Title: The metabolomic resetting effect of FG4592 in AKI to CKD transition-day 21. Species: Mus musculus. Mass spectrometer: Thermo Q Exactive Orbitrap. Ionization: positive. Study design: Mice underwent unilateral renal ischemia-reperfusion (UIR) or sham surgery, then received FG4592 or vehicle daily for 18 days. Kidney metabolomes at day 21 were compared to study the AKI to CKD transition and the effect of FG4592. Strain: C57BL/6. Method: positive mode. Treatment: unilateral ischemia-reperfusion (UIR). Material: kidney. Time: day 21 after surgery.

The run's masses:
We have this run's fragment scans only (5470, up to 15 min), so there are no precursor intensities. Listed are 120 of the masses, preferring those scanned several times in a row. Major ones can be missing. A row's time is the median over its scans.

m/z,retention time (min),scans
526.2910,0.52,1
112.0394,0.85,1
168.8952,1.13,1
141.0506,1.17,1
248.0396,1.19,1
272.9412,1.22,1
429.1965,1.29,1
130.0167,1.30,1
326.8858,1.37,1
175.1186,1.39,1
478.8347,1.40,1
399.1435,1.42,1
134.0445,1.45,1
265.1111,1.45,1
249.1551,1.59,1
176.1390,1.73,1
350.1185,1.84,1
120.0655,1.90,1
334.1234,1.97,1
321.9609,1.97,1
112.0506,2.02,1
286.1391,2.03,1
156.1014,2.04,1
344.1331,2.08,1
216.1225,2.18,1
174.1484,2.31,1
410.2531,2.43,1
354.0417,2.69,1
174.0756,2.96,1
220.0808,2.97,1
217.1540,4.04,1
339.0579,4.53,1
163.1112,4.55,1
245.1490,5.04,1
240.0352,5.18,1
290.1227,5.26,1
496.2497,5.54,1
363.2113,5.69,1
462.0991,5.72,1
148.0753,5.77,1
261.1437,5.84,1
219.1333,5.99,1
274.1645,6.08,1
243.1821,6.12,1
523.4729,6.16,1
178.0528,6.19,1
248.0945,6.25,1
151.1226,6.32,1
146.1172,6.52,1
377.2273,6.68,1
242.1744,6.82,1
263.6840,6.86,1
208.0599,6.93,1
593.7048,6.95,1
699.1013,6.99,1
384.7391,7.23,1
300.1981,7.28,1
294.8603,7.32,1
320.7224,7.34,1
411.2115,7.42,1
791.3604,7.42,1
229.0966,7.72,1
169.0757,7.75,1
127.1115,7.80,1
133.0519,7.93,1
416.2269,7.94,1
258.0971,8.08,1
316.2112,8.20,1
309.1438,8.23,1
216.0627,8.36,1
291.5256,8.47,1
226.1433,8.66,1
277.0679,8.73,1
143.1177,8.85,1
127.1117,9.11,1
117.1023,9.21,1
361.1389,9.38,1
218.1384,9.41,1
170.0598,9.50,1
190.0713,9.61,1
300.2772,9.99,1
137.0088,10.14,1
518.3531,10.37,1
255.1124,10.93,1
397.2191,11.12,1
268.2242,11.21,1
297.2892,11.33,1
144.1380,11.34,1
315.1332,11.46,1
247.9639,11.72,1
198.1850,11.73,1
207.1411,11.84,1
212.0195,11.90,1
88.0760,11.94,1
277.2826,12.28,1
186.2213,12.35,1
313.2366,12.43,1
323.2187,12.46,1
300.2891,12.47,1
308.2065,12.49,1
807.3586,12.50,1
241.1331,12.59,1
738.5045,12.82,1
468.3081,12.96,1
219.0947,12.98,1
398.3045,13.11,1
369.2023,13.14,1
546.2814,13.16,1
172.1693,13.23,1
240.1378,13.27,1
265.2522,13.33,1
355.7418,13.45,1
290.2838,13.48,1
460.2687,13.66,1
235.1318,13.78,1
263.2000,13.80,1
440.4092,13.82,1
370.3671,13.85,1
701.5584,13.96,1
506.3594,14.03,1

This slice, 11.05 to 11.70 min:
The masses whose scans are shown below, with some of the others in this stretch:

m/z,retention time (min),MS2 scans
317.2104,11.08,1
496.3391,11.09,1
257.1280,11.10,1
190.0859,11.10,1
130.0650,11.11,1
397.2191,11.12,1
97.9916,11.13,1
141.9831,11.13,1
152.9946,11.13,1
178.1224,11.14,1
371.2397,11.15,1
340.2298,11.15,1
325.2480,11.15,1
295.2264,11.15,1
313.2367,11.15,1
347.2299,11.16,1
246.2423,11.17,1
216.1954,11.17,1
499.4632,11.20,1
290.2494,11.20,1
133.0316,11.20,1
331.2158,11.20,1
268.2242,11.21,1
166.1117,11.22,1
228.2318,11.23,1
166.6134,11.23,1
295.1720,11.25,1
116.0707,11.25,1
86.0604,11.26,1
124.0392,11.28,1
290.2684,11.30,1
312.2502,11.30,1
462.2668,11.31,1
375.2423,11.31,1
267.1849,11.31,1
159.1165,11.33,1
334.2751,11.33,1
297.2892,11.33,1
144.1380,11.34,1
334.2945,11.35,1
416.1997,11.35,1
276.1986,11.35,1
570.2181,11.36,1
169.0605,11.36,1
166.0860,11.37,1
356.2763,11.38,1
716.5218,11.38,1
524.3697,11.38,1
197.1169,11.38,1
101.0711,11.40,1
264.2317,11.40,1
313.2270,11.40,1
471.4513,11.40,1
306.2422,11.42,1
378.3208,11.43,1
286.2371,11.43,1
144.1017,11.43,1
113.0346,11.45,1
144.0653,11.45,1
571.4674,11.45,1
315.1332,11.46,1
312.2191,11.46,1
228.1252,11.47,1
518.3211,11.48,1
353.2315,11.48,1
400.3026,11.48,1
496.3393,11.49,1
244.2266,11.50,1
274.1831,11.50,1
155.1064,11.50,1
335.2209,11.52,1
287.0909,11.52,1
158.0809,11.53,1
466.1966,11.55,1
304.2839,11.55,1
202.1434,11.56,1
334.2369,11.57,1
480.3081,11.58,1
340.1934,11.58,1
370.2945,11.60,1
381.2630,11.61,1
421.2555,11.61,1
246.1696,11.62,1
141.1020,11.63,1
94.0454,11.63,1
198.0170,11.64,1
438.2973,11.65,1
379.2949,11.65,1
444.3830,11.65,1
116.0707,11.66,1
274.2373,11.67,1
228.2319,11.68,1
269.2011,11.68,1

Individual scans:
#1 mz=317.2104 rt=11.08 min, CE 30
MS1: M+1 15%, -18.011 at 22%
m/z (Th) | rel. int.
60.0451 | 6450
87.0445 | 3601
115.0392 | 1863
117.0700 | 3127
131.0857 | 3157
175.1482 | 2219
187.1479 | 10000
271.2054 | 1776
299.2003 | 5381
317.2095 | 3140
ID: Composition C20H29O3+; not identified further.
Fragment ions: m/z 87.0445 C4H7O2+; m/z 115.0392 C5H7O3+; m/z 117.0700 C9H9+; m/z 131.0857 C10H11+; m/z 175.1482 C13H19+; m/z 187.1479 C14H19+; m/z 271.2054 C19H27O+ (CH2O2 lost); m/z 299.2003 C20H27O2+ (H2O lost); m/z 317.2095 C20H29O3+ precursor

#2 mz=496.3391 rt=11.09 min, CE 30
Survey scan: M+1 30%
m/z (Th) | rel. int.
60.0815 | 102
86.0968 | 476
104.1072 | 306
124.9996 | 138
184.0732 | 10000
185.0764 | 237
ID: [M+H]+ of LPC 16:0, C24H50NO7P (rule-based lipid annotation). Branching and the place of the chain on the backbone are not determined.
Fragment ions: m/z 86.0968 C5H12N+; m/z 184.0732 C5H15NO4P+

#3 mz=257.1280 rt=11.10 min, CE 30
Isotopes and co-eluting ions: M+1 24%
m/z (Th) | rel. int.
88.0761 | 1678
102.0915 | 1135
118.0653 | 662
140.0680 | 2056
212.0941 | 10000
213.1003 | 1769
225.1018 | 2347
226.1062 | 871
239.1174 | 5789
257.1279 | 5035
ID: Ion formula probably C15H17N2O2+.
Fragment ions: m/z 88.0761 C4H10NO+; m/z 102.0915 C5H12NO+; m/z 118.0653 C8H8N+; m/z 212.0941 C13H12N2O+•; m/z 225.1018 C14H13N2O+ (CH4O lost); m/z 239.1174 C15H15N2O+ (H2O lost); m/z 257.1279 C15H17N2O2+ precursor

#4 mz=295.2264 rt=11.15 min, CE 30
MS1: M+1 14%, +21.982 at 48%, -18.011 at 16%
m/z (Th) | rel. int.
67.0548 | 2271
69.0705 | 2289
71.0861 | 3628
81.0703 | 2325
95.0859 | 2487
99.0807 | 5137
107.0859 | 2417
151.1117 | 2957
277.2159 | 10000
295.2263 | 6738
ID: Composition C18H31O3+; not identified further. Class: Fatty Acyls.
Fragment ions: m/z 67.0548 C5H7+; m/z 69.0705 C5H9+; m/z 71.0861 C5H11+; m/z 81.0703 C6H9+; m/z 95.0859 C7H11+; m/z 99.0807 C6H11O+; m/z 107.0859 C8H11+; m/z 151.1117 C10H15O+; m/z 277.2159 C18H29O2+ (H2O lost); m/z 295.2263 C18H31O3+ precursor

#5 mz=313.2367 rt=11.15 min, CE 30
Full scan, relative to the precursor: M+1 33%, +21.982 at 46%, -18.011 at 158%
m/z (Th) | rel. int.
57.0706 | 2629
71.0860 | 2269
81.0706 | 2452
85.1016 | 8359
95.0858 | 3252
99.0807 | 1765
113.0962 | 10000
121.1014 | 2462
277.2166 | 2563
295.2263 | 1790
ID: Composition C18H33O4+; not identified further.
Fragment ions: m/z 57.0706 C4H9+; m/z 71.0860 C5H11+; m/z 81.0706 C6H9+; m/z 85.1016 C6H13+; m/z 95.0858 C7H11+; m/z 99.0807 C6H11O+; m/z 113.0962 C7H13O+; m/z 121.1014 C9H13+; m/z 277.2166 C18H29O2+ (2 H2O lost); m/z 295.2263 C18H31O3+ (H2O lost)

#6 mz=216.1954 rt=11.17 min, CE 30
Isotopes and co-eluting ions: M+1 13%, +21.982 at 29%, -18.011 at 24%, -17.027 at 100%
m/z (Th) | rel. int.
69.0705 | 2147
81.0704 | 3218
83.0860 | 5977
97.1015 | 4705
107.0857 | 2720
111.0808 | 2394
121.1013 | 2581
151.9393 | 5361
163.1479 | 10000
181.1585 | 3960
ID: Composition C12H26NO2+; not identified further.
Candidates for C12H25NO2 [M+H]+, with the chance of each: 12-hydroxydodecanamide, NC(=O)CCCCCCCCCCCO, p=0.15; 3-hydroxydodecanamide, CCCCCCCCCC(O)CC(N)=O, p=0.07; something else, p=0.78
Fragment ions: m/z 69.0705 C5H9+; m/z 81.0704 C6H9+; m/z 83.0860 C6H11+; m/z 97.1015 C7H13+; m/z 107.0857 C8H11+; m/z 111.0808 C7H11O+; m/z 121.1013 C9H13+; m/z 163.1479 C12H19+ (2 H2O + NH3 lost); m/z 181.1585 C12H21O+ (H2O + NH3 lost)

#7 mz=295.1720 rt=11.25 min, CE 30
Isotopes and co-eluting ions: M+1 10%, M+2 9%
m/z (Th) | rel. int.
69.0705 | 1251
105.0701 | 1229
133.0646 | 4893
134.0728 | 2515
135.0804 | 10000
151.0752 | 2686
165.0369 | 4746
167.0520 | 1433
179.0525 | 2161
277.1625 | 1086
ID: Ion formula probably C17H27O2S+.
Fragment ions: m/z 69.0705 C5H9+; m/z 105.0701 C8H9+; m/z 133.0646 C9H9O+; m/z 134.0728 C9H10O+•; m/z 135.0804 C9H11O+; m/z 151.0752 C9H11O2+; m/z 165.0369 C9H9OS+; m/z 167.0520 C9H11OS+; m/z 179.0525 C10H11OS+; m/z 277.1625 C17H25OS+ (H2O lost)

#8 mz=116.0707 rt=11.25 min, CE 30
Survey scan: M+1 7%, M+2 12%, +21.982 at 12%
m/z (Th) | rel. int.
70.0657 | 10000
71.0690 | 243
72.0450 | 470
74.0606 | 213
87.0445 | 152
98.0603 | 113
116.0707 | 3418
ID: Composition C5H10NO2+; not identified further. Class: Carboxylic acids and derivatives.
Fragment ions: m/z 70.0657 C4H8N+ (CH2O2 lost); m/z 72.0450 C3H6NO+ (C2H4O lost); m/z 116.0707 C5H10NO2+ precursor

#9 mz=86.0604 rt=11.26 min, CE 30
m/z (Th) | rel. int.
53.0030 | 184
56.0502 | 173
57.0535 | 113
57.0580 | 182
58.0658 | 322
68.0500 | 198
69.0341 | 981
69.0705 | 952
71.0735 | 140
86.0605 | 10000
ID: C4H8NO+; most likely C4H7NO as [M+H]+. No structure assigned.
Candidates, with the chance of each: 2-Pyrrolidinone, OC1=NCCC1 as [M+H]+, p=0.12; gamma-Aminobutyric acid, NCCCC(=O)O as [M+H-H2O]+, p=0.04; something else, p=0.84
Fragment ions: m/z 56.0502 C3H6N+ (CH2O lost); m/z 58.0658 C3H8N+ (CO lost); m/z 68.0500 C4H6N+ (H2O lost); m/z 69.0341 C4H5O+ (NH3 lost); m/z 86.0605 C4H8NO+ precursor

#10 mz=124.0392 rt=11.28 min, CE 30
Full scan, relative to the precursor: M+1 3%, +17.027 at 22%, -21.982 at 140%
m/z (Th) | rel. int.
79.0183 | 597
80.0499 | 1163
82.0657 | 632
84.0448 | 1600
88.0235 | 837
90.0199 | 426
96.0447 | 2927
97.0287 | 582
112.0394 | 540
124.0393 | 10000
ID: Composition C6H6NO2+; not identified further.
Fragment ions: m/z 79.0183 C5H3O+ (CH3NO lost); m/z 80.0499 C5H6N+ (CO2 lost); m/z 96.0447 C5H6NO+ (CO lost); m/z 97.0287 C5H5O2+ (HCN lost); m/z 124.0393 C6H6NO2+ precursor

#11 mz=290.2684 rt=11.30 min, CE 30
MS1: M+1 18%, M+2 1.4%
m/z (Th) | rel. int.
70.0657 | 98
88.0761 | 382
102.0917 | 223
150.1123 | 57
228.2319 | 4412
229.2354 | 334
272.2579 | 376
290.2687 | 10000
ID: C16H36NO3+; most likely C16H35NO3 as [M+H]+. No structure assigned.
Candidates for C16H35NO3 [M+H]+, with the chance of each: N,N-bis(2-hydroxyethyl)dodecan-1-amine oxide, CCCCCCCCCCCC[N+]([O-])(CCO)CCO, p=0.23; 2-[decyl-[2-(2-hydroxyethoxy)ethyl]amino]ethanol, CCCCCCCCCCN(CCO)CCOCCO, p=0.21; 1-[bis(2-hydroxyethyl)amino]dodecan-2-ol, CCCCCCCCCCC(O)CN(CCO)CCO, p=0.05; something else, p=0.51
Fragment ions: m/z 88.0761 C4H10NO+; m/z 102.0917 C5H12NO+; m/z 228.2319 C14H30NO+ (C2H6O2 lost); m/z 272.2579 C16H34NO2+ (H2O lost); m/z 290.2687 C16H36NO3+ precursor

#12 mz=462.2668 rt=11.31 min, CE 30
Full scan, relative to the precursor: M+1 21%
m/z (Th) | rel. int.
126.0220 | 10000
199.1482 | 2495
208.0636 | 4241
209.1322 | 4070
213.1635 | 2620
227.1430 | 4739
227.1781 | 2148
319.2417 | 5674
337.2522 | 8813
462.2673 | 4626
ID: Ion formula probably C26H40NO4S+.
Fragment ions: m/z 126.0220 C2H8NO3S+; m/z 199.1482 C15H19+; m/z 208.0636 C7H14NO4S+; m/z 209.1322 C16H17+; m/z 213.1635 C16H21+; m/z 227.1430 C16H19O+; m/z 319.2417 C24H31+; m/z 337.2522 C24H33O+; m/z 462.2673 C26H40NO4S+ precursor

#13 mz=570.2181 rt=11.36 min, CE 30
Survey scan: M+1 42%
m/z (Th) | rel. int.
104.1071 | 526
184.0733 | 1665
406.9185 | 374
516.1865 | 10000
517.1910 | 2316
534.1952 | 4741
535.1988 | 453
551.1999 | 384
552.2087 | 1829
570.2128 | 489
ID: Losses from the precursor: H2O to 552.2087, 3 H2O to 516.1865. Small ions: 104.1071 C5H14NO+.

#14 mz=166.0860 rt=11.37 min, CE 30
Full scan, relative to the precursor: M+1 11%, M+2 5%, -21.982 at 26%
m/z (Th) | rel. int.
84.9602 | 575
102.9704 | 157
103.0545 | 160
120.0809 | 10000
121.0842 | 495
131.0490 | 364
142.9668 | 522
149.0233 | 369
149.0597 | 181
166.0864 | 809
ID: Composition C9H12NO2+; not identified further. Class: Carboxylic acids and derivatives.
Fragment ions: m/z 120.0809 C8H10N+ (CH2O2 lost); m/z 166.0864 C9H12NO2+ precursor

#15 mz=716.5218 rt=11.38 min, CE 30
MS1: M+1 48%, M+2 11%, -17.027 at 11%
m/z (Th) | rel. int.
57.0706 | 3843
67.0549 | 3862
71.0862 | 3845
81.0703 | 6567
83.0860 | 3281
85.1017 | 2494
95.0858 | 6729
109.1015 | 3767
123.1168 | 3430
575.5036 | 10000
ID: Fragments are those of a phosphatidylethanolamine. Mass fits PE 34:2, C39H74NO8P, as [M+H]+.
Fragment ions: m/z 57.0706 C4H9+; m/z 67.0549 C5H7+; m/z 71.0862 C5H11+; m/z 81.0703 C6H9+; m/z 83.0860 C6H11+; m/z 85.1017 C6H13+; m/z 95.0858 C7H11+; m/z 109.1015 C8H13+; m/z 123.1168 C9H15+; m/z 575.5036 C37H67O4+

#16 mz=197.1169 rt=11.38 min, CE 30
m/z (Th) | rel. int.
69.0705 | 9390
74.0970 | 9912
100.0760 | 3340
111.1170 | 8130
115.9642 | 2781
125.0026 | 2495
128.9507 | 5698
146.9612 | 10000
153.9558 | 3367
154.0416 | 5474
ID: Ion formula probably C11H17O3+. The call may need more than this one scan. Much of the strong signal is not assigned to this ion. The spectrum may be mixed.

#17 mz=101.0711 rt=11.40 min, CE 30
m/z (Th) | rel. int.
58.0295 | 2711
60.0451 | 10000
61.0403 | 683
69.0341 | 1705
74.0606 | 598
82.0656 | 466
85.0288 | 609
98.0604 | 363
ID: Composition C4H9N2O+; not identified further.
Fragment ions: m/z 58.0295 C2H4NO+ (C2H5N lost); m/z 60.0451 C2H6NO+ (C2H3N lost); m/z 74.0606 C3H8NO+ (HCN lost)

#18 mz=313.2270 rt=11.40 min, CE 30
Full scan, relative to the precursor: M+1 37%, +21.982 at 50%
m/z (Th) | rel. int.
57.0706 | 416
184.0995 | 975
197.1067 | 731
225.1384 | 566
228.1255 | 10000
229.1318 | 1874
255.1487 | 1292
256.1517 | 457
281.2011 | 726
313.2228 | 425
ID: C20H29N2O+; most likely C20H28N2O as [M+H]+. No structure assigned.
Fragment ions: m/z 57.0706 C4H9+; m/z 197.1067 C13H13N2+; m/z 225.1384 C15H17N2+ (C5H12O lost); m/z 228.1255 C14H16N2O+•; m/z 255.1487 C16H19N2O+ (C4H10 lost); m/z 281.2011 C19H25N2+ (CH4O lost)

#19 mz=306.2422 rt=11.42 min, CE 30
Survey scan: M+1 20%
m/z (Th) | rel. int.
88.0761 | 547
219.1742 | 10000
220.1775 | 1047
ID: Composition C19H32NO2+; not identified further. Class: Benzene and substituted derivatives.
Fragment ions: m/z 88.0761 C4H10NO+; m/z 219.1742 C15H23O+ (C4H9NO lost)

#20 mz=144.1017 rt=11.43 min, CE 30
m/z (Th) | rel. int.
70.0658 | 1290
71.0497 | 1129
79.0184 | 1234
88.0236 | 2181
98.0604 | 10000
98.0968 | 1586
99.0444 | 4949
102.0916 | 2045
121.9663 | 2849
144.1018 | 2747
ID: Composition C7H14NO2+; not identified further.
Fragment ions: m/z 70.0658 C4H8N+ (C3H6O2 lost); m/z 71.0497 C4H7O+ (C3H7NO lost); m/z 79.0184 C5H3O+; m/z 98.0604 C5H8NO+ (C2H6O lost); m/z 98.0968 C6H12N+ (CH2O2 lost); m/z 99.0444 C5H7O2+ (C2H7N lost); m/z 102.0916 C5H12NO+ (C2H2O lost); m/z 144.1018 C7H14NO2+ precursor

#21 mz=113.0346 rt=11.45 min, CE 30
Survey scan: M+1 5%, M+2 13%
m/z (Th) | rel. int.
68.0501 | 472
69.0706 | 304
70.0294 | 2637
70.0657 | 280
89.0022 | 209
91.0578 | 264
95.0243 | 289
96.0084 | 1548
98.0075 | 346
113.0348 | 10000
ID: C4H5N2O2+; most likely C4H4N2O2 as [M+H]+. No structure assigned. Class: Diazines.
Candidates for C4H4N2O2 [M+H]+, with the chance of each: Uracil, O=c1cc[nH]c(=O)[nH]1, p=0.39; something else, p=0.61
Fragment ions: m/z 70.0294 C3H4NO+ (HNCO lost); m/z 95.0243 C4H3N2O+ (H2O lost); m/z 96.0084 C4H2NO2+ (NH3 lost); m/z 113.0348 C4H5N2O2+ precursor

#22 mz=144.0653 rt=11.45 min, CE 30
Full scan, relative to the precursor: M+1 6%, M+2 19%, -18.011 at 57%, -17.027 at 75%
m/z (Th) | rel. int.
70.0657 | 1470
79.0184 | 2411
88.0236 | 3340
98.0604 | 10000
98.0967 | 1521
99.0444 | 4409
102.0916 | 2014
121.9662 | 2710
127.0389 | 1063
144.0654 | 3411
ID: Composition C6H10NO3+; not identified further.
Fragment ions: m/z 70.0657 C4H8N+ (C2H2O3 lost); m/z 79.0184 C5H3O+; m/z 98.0604 C5H8NO+ (CH2O2 lost); m/z 99.0444 C5H7O2+ (CH3NO lost); m/z 127.0389 C6H7O3+ (NH3 lost); m/z 144.0654 C6H10NO3+ precursor

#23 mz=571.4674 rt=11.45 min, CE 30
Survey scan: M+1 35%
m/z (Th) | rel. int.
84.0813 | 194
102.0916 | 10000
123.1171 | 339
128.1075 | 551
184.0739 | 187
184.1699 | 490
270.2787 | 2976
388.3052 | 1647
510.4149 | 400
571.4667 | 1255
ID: Ion formula probably C32H63N2O6+.
Fragment ions: m/z 102.0916 C5H12NO+; m/z 128.1075 C7H14NO+; m/z 184.1699 C11H22NO+; m/z 270.2787 C17H36NO+; m/z 388.3052 C21H42NO5+; m/z 510.4149 C30H56NO5+ (C2H7NO lost); m/z 571.4667 C32H63N2O6+ precursor

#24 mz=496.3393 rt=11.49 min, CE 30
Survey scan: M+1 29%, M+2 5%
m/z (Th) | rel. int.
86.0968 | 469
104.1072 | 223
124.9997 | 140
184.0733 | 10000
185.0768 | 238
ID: LPC 16:0, C24H50NO7P, [M+H]+; lysophosphatidylcholine by its class-specific fragments.
Fragment ions: m/z 86.0968 C5H12N+; m/z 184.0733 C5H15NO4P+

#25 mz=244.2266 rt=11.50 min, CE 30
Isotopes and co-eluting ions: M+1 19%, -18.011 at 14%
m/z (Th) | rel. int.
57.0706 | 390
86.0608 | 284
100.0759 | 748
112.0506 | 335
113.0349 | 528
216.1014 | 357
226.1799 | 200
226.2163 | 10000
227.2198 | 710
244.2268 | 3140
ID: C14H30NO2+; most likely C14H29NO2 as [M+H]+. No structure assigned.
Fragment ions: m/z 100.0759 C5H10NO+; m/z 226.2163 C14H28NO+ (H2O lost); m/z 244.2268 C14H30NO2+ precursor

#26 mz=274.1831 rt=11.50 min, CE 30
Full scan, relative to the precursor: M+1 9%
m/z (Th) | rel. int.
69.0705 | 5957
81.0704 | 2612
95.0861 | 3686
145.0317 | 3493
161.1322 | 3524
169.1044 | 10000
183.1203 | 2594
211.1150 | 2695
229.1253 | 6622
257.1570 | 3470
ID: Composition C14H28NO2S+; not identified further.
Fragment ions: m/z 69.0705 C5H9+; m/z 81.0704 C6H9+; m/z 95.0861 C7H11+; m/z 145.0317 C6H9O2S+; m/z 161.1322 C12H17+; m/z 169.1044 C10H17S+; m/z 183.1203 C11H19S+ (C3H9NO2 lost); m/z 211.1150 C12H19OS+; m/z 229.1253 C12H21O2S+ (C2H7N lost); m/z 257.1570 C14H25O2S+ (NH3 lost)

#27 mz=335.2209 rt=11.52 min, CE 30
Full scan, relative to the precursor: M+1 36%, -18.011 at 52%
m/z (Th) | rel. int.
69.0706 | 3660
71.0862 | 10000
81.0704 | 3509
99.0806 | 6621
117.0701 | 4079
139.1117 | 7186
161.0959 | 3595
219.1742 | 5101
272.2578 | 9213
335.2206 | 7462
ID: Composition C20H31O4+; not identified further.
Fragment ions: m/z 69.0706 C5H9+; m/z 71.0862 C5H11+; m/z 81.0704 C6H9+; m/z 99.0806 C6H11O+; m/z 117.0701 C9H9+; m/z 139.1117 C9H15O+; m/z 161.0959 C11H13O+; m/z 219.1742 C15H23O+; m/z 335.2206 C20H31O4+ precursor

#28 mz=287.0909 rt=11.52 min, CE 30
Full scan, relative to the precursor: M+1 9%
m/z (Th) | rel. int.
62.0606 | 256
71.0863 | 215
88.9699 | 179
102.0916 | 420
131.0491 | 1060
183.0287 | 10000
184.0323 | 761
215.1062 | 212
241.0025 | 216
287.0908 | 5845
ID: C16H15O5+; most likely C16H14O5 as [M+H]+. No structure assigned.
Fragment ions: m/z 131.0491 C9H7O+; m/z 183.0287 C8H7O5+; m/z 287.0908 C16H15O5+ precursor

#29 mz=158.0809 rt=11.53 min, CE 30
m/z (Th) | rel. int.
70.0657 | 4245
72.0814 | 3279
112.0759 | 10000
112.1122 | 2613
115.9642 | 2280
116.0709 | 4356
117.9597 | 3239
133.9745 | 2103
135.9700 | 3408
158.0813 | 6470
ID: Composition C7H12NO3+; not identified further. Class: Carboxylic acids and derivatives.
Candidates for C7H11NO3 [M+H]+, with the chance of each: N-acetylproline, CC(=O)N1CCCC1C(=O)O, p=0.22; something else, p=0.78
Fragment ions: m/z 70.0657 C4H8N+ (C3H4O3 lost); m/z 72.0814 C4H10N+ (C3H2O3 lost); m/z 112.0759 C6H10NO+ (CH2O2 lost); m/z 116.0709 C5H10NO2+ (C2H2O lost); m/z 158.0813 C7H12NO3+ precursor

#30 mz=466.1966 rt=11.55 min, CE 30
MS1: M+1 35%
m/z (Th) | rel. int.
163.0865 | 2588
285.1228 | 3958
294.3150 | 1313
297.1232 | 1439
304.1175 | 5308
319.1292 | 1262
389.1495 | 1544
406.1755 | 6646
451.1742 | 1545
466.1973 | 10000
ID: C25H28N3O6+; most likely C25H27N3O6 as [M+H]+. No structure assigned. Class: Tetrapyrroles and derivatives.
Candidates for C25H27N3O6 [M+H]+, with the chance of each: Uroerythrin, C=CC1=C(C)C(=O)N=C1C=c1[nH]c(=Cc2[nH]c(O)c(C)c2CCC(=O)O)c(CCC(=O)O)c1C, p=0.29; C=CC1=C(C)C(=Cc2[nH]c(C=C3NC(=O)C(C)=C3CCC(=O)O)c(CCC(=O)O)c2C)NC1=O, p=0.25; something else, p=0.46
Fragment ions: m/z 163.0865 C9H11N2O+; m/z 285.1228 C16H17N2O3+; m/z 297.1232 C17H17N2O3+; m/z 304.1175 C16H18NO5+; m/z 319.1292 C16H19N2O5+; m/z 389.1495 C23H21N2O4+ (C2H7NO2 lost); m/z 406.1755 C23H24N3O4+ (C2H4O2 lost); m/z 451.1742 C24H25N3O6+•; m/z 466.1973 C25H28N3O6+ precursor

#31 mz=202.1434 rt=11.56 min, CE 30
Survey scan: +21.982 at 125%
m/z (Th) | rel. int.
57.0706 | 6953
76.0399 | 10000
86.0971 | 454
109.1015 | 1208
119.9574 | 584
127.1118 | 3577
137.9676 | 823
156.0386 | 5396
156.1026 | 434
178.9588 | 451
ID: C10H20NO3+; most likely C10H19NO3 as [M+H]+. No structure assigned.
Fragment ions: m/z 57.0706 C4H9+; m/z 76.0399 C2H6NO2+; m/z 86.0971 C5H12N+; m/z 109.1015 C8H13+ (C2H7NO3 lost); m/z 127.1118 C8H15O+ (C2H5NO2 lost); m/z 156.1026 C8H14NO2+ (C2H6O lost)

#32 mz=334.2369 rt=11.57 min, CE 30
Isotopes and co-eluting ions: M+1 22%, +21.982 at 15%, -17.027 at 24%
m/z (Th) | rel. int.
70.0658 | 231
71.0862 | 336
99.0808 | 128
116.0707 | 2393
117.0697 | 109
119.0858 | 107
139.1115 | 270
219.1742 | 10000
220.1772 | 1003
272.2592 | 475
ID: C20H32NO3+; most likely C20H31NO3 as [M+H]+. No structure assigned. Class: Carboxylic acids and derivatives.
Candidates for C20H31NO3 [M+H]+, with the chance of each: CC(C)(C)c1cc(CN2CCCC2C(=O)O)cc(C(C)(C)C)c1O (in silico), p=0.22; something else, p=0.78
Fragment ions: m/z 116.0707 C5H10NO2+; m/z 219.1742 C15H23O+

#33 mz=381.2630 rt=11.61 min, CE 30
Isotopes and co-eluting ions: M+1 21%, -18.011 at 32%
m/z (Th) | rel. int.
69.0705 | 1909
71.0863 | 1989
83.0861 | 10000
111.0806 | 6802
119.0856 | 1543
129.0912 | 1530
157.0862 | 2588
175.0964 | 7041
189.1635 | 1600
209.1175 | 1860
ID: Composition C22H37O5+; not identified further.
Fragment ions: m/z 69.0705 C5H9+; m/z 71.0863 C5H11+; m/z 83.0861 C6H11+; m/z 111.0806 C7H11O+; m/z 119.0856 C9H11+; m/z 129.0912 C7H13O2+; m/z 157.0862 C8H13O3+; m/z 175.0964 C8H15O4+; m/z 189.1635 C14H21+; m/z 209.1175 C12H17O3+

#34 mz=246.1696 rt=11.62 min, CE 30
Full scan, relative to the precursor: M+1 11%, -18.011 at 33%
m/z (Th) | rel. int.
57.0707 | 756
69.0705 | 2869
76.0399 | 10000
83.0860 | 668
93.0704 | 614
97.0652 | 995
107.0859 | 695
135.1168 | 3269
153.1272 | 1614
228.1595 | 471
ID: Composition C12H24NO4+; not identified further. Class: Carboxylic acids and derivatives.
Fragment ions: m/z 57.0707 C4H9+; m/z 69.0705 C5H9+; m/z 76.0399 C2H6NO2+; m/z 83.0860 C6H11+; m/z 93.0704 C7H9+; m/z 97.0652 C6H9O+; m/z 107.0859 C8H11+; m/z 135.1168 C10H15+; m/z 153.1272 C10H17O+ (C2H7NO3 lost); m/z 228.1595 C12H22NO3+ (H2O lost)

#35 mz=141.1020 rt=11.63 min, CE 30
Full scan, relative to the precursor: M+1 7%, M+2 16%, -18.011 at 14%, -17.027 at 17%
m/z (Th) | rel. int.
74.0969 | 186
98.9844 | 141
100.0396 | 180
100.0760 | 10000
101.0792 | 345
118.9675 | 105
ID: Composition C7H13N2O+; not identified further.
Fragment ions: m/z 100.0760 C5H10NO+ (C2H3N lost)

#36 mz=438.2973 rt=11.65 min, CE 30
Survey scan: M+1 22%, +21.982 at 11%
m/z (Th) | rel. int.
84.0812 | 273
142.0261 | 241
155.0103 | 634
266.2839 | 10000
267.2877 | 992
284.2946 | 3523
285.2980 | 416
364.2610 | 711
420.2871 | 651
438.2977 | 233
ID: [M+H]+ of LPE O-16:1, C21H44NO6P; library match, given at the level the spectrum supports. Double-bond position and branching are not determined. (ether lysophosphatidylethanolamine).
Fragment ions: m/z 84.0812 C5H10N+; m/z 142.0261 C2H9NO4P+; m/z 155.0103 C3H8O5P+; m/z 266.2839 C18H36N+; m/z 284.2946 C18H38NO+; m/z 364.2610 C18H39NO4P+ (C3H6O2 lost); m/z 420.2871 C21H43NO5P+ (H2O lost); m/z 438.2977 C21H45NO6P+ precursor

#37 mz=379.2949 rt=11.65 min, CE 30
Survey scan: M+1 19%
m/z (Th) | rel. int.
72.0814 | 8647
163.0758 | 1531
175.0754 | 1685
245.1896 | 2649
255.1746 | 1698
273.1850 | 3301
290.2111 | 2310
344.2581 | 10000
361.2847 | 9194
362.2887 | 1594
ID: C22H39N2O3+; most likely C22H38N2O3 as [M+H]+. No structure assigned.
Fragment ions: m/z 72.0814 C4H10N+; m/z 163.0758 C10H11O2+; m/z 175.0754 C11H11O2+; m/z 245.1896 C17H25O+; m/z 290.2111 C18H28NO2+ (C4H11NO lost); m/z 344.2581 C22H34NO2+ (H2O + NH3 lost); m/z 361.2847 C22H37N2O2+ (H2O lost)

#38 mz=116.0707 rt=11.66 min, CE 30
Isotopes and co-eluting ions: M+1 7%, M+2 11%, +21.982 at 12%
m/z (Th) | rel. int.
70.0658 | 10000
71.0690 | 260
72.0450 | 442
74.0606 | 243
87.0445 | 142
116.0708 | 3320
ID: Composition C5H10NO2+; not identified further. Class: Carboxylic acids and derivatives.
Candidates for C5H9NO2 [M+H]+, with the chance of each: Proline, O=C(O)C1CCCN1, p=0.36; something else, p=0.64
Fragment ions: m/z 70.0658 C4H8N+ (CH2O2 lost); m/z 72.0450 C3H6NO+ (C2H4O lost); m/z 116.0708 C5H10NO2+ precursor

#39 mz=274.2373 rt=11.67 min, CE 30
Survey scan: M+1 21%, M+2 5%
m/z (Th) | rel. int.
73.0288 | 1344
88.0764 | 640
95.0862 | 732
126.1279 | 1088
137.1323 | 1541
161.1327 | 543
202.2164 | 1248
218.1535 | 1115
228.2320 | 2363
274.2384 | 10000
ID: Composition C15H32NO3+; not identified further.
Fragment ions: m/z 73.0288 C3H5O2+; m/z 88.0764 C4H10NO+; m/z 95.0862 C7H11+; m/z 126.1279 C8H16N+; m/z 137.1323 C10H17+; m/z 161.1327 C12H17+; m/z 202.2164 C12H28NO+ (C3H4O2 lost); m/z 228.2320 C14H30NO+ (CH2O2 lost); m/z 274.2384 C15H32NO3+ precursor

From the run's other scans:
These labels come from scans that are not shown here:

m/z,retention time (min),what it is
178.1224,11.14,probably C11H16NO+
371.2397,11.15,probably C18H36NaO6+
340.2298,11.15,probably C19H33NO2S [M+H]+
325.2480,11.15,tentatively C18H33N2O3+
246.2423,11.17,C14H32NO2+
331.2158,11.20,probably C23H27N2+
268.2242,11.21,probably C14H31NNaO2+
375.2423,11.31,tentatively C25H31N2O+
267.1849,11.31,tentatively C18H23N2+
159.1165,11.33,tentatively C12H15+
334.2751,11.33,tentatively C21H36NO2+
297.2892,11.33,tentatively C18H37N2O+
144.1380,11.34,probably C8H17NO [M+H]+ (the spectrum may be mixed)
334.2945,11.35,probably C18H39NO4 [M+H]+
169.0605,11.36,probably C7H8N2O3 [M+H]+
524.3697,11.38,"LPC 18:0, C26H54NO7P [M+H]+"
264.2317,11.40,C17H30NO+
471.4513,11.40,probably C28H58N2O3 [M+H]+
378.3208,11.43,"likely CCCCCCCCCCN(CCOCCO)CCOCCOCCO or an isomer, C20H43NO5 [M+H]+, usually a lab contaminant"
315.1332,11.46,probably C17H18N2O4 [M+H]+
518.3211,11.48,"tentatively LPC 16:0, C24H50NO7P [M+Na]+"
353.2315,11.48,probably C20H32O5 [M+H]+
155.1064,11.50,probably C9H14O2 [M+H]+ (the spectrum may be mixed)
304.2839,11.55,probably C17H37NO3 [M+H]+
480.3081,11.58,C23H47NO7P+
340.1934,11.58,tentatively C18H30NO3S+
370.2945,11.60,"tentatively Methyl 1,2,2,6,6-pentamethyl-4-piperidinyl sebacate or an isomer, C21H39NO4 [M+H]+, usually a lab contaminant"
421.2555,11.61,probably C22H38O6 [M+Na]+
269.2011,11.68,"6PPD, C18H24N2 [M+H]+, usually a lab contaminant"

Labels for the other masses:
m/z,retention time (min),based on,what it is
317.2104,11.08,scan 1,C20H29O3+
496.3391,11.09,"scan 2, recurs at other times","LPC 16:0, C24H50NO7P [M+H]+ (perhaps background, or a peak's tail)"
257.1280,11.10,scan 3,tentatively C15H17N2O2+
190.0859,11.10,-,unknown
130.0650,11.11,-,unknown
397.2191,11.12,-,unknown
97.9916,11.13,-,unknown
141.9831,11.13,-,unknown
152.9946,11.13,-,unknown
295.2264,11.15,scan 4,C18H31O3+
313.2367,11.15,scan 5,C18H33O4+
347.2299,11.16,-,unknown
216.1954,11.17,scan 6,C12H26NO2+
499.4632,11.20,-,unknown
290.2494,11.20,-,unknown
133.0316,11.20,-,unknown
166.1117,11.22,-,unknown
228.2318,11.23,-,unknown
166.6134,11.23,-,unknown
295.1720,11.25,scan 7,tentatively C17H27O2S+
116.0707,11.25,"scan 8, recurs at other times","C5H10NO2+ (perhaps background, or a peak's tail)"
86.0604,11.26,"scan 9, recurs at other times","probably C4H7NO [M+H]+ (perhaps background, or a peak's tail)"
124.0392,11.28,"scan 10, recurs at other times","C6H6NO2+ (perhaps background, or a peak's tail)"
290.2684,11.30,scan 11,probably C16H35NO3 [M+H]+
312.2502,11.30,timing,probably [M+Na]+ of the molecule that gives 290.2684 (C16H35NO3)
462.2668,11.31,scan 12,tentatively C26H40NO4S+
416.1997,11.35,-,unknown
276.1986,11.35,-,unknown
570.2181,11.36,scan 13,unknown
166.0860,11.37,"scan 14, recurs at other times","C9H12NO2+ (perhaps background, or a peak's tail)"
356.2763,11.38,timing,probably [M+Na]+ of the molecule that gives 334.2945 (C18H39NO4)
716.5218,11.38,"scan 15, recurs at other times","PE 34:2, C39H74NO8P [M+H]+ (perhaps background, or a peak's tail)"
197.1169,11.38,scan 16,tentatively C11H17O3+ (the spectrum may be mixed)
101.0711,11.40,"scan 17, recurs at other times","C4H9N2O+ (perhaps background, or a peak's tail)"
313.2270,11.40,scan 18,probably C20H28N2O [M+H]+
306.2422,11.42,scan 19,C19H32NO2+
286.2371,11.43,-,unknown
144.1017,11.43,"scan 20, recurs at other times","C7H14NO2+ (perhaps background, or a peak's tail)"
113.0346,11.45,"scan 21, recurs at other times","probably C4H4N2O2 [M+H]+ (perhaps background, or a peak's tail)"
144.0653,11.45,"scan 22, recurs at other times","C6H10NO3+ (perhaps background, or a peak's tail)"
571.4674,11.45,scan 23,tentatively C32H63N2O6+
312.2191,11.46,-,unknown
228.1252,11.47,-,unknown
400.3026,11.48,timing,"probably [M+Na]+ of the molecule that gives 378.3208 (likely CCCCCCCCCCN(CCOCCO)CCOCCOCCO or an isomer), usually a lab contaminant"
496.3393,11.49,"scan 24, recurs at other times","LPC 16:0, C24H50NO7P [M+H]+ (perhaps background, or a peak's tail)"
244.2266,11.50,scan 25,probably C14H29NO2 [M+H]+
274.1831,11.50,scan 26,C14H28NO2S+
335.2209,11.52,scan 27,C20H31O4+
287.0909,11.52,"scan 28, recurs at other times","probably C16H14O5 [M+H]+ (perhaps background, or a peak's tail)"
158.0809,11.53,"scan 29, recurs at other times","C7H12NO3+ (perhaps background, or a peak's tail)"
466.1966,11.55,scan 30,probably C25H27N3O6 [M+H]+
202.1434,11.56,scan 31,probably C10H19NO3 [M+H]+
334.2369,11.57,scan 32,probably C20H31NO3 [M+H]+
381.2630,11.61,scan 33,C22H37O5+
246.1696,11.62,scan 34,C12H24NO4+
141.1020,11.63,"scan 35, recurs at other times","C7H13N2O+ (perhaps background, or a peak's tail)"
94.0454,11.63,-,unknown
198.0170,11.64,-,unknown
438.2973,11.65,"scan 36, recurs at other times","putatively LPE O-16:1, C21H44NO6P [M+H]+ (perhaps background, or a peak's tail)"
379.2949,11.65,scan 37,probably C22H38N2O3 [M+H]+
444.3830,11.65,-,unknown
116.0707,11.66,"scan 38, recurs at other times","C5H10NO2+ (perhaps background, or a peak's tail)"
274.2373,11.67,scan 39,C15H32NO3+
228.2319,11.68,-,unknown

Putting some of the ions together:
- At 11.30 min, 2 masses probably come from one molecule, C16H35NO3: 290.2684 [M+H]+ and 312.2502 [M+Na]+.
- At 11.35 min, 2 masses probably come from one molecule, C18H39NO4: 334.2945 [M+H]+ and 356.2763 [M+Na]+.
- At 11.43 min, 2 masses probably come from one molecule, likely CCCCCCCCCCN(CCOCCO)CCOCCOCCO or an isomer (C20H43NO5), usually a lab contaminant: 378.3208 [M+H]+ and 400.3026 [M+Na]+.